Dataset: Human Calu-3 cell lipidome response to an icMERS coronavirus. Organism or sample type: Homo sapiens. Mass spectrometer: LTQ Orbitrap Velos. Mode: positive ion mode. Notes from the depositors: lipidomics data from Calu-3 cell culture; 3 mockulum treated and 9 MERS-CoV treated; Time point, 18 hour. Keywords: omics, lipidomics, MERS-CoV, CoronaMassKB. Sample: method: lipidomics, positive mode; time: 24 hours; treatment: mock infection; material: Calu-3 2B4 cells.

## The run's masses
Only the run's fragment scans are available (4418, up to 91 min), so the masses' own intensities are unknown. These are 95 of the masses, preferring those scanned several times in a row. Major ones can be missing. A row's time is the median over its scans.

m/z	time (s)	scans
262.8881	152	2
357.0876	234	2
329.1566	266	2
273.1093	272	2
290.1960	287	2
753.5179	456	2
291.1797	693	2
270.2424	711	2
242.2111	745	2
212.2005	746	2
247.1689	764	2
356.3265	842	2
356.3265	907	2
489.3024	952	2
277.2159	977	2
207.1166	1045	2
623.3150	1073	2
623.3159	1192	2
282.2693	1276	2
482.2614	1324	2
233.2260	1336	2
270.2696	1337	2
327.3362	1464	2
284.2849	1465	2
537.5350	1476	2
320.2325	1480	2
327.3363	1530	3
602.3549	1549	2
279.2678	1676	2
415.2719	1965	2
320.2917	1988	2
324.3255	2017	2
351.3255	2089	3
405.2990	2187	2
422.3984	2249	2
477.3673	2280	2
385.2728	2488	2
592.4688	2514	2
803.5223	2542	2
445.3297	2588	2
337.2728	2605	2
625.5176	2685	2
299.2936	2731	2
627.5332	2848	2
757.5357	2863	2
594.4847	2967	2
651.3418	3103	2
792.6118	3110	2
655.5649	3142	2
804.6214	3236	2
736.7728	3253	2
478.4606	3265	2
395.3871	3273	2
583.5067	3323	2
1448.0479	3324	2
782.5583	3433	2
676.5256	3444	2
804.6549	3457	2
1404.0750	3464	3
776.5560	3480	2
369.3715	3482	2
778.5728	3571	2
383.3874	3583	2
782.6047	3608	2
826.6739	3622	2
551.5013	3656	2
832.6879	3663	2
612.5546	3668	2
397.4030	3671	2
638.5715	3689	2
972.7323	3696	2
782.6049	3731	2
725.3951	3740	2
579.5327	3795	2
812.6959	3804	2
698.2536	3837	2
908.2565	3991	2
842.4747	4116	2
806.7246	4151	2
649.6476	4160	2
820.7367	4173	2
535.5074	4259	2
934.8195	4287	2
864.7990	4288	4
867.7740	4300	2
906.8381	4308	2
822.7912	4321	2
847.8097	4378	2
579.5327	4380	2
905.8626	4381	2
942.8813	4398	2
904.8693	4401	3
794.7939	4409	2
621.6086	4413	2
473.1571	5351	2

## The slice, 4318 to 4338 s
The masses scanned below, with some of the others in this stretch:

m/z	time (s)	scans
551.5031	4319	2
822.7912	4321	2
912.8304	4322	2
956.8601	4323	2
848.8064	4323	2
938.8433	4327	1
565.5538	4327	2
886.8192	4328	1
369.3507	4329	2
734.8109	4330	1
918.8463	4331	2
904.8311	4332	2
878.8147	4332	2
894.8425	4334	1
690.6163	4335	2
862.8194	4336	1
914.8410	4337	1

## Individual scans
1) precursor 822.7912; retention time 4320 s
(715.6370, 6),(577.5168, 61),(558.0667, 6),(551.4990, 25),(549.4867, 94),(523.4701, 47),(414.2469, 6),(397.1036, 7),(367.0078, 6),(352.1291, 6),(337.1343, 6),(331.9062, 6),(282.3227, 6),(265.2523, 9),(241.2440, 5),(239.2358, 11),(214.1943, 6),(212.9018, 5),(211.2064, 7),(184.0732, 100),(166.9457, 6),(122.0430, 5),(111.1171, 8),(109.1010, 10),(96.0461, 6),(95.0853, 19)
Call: By mass alone: 111.1171 C8H15+, 109.1010 C8H13+, 95.0853 C7H11+.

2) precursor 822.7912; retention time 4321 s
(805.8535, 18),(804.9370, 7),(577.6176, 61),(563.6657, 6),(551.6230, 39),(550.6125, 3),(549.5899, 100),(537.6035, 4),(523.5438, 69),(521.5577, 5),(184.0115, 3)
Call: The ion is C52H104NO5+. This scan alone may not settle the call.

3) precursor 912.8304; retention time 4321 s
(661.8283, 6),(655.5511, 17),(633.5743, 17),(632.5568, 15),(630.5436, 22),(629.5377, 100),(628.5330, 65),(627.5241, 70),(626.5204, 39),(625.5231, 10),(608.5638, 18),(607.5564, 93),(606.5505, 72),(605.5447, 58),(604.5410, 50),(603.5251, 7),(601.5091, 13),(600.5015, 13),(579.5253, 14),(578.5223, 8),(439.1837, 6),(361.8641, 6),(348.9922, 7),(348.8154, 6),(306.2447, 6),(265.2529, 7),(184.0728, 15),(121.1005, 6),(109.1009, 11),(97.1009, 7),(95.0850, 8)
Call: By mass alone: 121.1005 C9H13+, 109.1009 C8H13+, 97.1009 C7H13+, 95.0850 C7H11+.

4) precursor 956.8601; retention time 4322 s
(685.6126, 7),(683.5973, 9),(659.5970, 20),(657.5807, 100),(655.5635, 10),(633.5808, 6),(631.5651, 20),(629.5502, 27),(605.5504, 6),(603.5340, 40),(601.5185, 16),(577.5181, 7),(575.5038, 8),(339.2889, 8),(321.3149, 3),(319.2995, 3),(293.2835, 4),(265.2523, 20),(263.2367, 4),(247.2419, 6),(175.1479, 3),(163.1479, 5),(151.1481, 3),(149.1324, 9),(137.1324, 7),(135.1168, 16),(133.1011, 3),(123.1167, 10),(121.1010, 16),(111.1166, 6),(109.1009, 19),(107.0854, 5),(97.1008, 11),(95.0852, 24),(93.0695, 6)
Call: Level 3: TG 58:4 | C61H110O6 | [M+NH4]+.

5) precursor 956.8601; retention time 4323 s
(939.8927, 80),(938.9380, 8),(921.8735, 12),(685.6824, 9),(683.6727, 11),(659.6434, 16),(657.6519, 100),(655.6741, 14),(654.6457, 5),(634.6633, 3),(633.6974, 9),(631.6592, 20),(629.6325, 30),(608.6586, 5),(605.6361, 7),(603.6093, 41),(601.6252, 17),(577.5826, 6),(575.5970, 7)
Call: Tentative composition C61H114NO6+.

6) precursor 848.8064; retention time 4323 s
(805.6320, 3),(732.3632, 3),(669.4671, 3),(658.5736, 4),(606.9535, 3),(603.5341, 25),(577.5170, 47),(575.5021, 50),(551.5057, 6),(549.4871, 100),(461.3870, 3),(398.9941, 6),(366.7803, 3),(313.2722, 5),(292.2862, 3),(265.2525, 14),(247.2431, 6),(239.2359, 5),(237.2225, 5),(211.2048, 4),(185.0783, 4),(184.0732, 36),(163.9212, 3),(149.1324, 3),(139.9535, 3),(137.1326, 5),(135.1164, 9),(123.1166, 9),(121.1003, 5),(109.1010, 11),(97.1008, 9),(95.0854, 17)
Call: By mass alone: 135.1164 C10H15+, 123.1166 C9H15+, 109.1010 C8H13+, 97.1008 C7H13+, 95.0854 C7H11+. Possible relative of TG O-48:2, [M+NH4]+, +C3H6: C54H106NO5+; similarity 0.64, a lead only.

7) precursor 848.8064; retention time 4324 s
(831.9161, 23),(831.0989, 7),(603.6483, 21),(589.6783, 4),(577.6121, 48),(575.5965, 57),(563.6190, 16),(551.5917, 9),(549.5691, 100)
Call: Tentative composition C54H106NO5+. This scan alone may not settle the call.

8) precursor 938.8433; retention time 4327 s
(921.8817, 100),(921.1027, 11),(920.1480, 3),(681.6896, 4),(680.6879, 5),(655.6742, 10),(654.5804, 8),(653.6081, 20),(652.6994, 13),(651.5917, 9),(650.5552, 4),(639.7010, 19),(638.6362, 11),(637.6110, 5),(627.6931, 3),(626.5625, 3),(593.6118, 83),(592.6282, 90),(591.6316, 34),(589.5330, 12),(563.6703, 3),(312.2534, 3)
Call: Tentative composition C61H110NO5+. What was isolated is the M+2 isotope of that ion.

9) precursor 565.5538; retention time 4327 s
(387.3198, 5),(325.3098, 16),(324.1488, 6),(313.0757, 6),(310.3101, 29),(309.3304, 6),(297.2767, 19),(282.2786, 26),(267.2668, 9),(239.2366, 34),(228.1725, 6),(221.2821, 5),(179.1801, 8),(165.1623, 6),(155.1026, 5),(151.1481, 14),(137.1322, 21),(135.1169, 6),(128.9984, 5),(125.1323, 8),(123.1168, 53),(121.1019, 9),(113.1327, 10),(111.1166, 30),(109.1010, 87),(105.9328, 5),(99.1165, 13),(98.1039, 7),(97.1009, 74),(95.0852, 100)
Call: By mass alone: 123.1168 C9H15+, 111.1166 C8H15+, 109.1010 C8H13+, 97.1009 C7H13+, 95.0852 C7H11+. Candidate ion formulas, none certain: C37H73O3+ 0.72. The first would be C37H72O3 as [M+H]+.

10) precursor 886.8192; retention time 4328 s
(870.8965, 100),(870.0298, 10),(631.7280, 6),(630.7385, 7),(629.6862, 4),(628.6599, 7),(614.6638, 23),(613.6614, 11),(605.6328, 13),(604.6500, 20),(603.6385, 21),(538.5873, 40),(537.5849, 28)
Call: Tentative composition C57H108NO5+. This scan alone may not settle the call.

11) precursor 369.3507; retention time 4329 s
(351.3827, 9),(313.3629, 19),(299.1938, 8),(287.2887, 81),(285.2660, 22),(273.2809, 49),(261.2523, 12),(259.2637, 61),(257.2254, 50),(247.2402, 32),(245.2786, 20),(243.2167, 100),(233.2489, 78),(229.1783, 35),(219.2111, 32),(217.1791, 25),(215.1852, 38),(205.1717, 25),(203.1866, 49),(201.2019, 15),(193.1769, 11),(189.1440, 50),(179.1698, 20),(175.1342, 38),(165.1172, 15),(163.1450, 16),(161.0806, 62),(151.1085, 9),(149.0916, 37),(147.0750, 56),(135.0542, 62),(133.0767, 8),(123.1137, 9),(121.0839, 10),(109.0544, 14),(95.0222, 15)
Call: Tentative composition C27H45+. This scan alone may not settle the call. Some main peaks are unassigned, so the spectrum may be mixed.

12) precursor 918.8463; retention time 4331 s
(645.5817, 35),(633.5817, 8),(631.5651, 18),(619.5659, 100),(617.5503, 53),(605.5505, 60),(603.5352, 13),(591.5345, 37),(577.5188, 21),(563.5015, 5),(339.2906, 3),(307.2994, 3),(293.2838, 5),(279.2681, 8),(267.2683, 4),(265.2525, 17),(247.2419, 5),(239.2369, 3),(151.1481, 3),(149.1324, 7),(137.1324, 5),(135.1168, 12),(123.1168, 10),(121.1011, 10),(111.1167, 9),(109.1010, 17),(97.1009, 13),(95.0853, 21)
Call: triacylglycerol; TG 55:2; C58H108O6; [M+NH4]+. Sum composition; the individual chains are not resolved.

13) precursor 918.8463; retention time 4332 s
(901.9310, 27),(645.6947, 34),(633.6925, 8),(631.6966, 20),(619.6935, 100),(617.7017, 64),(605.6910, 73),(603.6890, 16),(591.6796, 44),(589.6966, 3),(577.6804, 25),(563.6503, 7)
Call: Tentative composition C58H112NO6+.

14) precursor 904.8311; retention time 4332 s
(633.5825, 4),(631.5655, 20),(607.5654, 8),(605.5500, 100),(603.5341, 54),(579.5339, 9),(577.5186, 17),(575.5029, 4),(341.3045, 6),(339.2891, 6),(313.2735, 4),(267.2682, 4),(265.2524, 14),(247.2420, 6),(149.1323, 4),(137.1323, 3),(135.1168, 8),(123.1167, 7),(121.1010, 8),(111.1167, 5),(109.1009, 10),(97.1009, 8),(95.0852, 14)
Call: Lipid: TG 54:2 (C57H106O6, [M+NH4]+).

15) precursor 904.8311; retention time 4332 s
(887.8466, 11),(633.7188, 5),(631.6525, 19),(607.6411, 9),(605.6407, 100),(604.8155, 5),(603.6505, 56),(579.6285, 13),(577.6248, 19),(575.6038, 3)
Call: Tentative composition C57H110NO6+. This scan alone may not settle the call.

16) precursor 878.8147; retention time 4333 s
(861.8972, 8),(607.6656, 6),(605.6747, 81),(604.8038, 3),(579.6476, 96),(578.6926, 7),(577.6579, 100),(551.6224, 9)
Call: Tentative composition C55H108NO6+. This scan alone may not settle the call.

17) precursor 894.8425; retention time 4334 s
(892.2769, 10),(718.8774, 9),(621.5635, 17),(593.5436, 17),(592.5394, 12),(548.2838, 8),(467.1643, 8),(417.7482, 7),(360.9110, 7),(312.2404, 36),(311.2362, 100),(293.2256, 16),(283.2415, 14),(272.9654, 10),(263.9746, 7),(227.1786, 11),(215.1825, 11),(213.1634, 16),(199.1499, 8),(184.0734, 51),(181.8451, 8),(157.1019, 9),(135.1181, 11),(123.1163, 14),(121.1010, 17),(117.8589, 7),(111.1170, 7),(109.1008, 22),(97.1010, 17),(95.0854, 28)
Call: By mass alone: 123.1163 C9H15+, 121.1010 C9H13+, 109.1008 C8H13+, 97.1010 C7H13+, 95.0854 C7H11+.

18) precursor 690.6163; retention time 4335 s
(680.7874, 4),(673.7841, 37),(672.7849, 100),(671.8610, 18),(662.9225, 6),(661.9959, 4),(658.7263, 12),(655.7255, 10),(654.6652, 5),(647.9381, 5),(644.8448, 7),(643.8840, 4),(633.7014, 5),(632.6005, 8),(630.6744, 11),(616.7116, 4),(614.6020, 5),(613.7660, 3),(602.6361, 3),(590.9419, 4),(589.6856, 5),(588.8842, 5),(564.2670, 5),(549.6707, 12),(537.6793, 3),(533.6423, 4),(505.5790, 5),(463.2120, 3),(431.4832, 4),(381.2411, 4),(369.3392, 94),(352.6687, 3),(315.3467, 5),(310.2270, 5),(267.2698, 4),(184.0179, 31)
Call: Likely inorganic or metal-containing ion. (p = 0.65)

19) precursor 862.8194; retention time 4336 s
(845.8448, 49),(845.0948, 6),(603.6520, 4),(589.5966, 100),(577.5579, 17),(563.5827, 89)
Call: Tentative composition C55H108NO5+. This scan alone may not settle the call.

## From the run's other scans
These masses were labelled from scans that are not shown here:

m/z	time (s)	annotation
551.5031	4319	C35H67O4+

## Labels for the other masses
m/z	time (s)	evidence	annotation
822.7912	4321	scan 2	probably C52H104NO5+
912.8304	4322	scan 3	unlabelled
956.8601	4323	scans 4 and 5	TG 58:4, C61H110O6 [M+NH4]+
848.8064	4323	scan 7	tentatively C54H106NO5+
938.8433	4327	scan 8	perhaps an isotope peak of C61H110NO5+
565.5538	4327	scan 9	unlabelled
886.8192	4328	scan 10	tentatively C57H108NO5+
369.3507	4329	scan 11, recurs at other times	tentatively C27H45+ (the spectrum may be mixed) (perhaps background, or a peak's tail)
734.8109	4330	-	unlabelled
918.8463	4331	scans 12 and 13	TG 55:2, C58H108O6 [M+NH4]+
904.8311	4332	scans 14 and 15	TG 54:2, C57H106O6 [M+NH4]+
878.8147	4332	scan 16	tentatively C55H108NO6+
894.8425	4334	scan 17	unlabelled
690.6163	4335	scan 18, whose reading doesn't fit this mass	unlabelled
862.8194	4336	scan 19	tentatively C55H108NO5+
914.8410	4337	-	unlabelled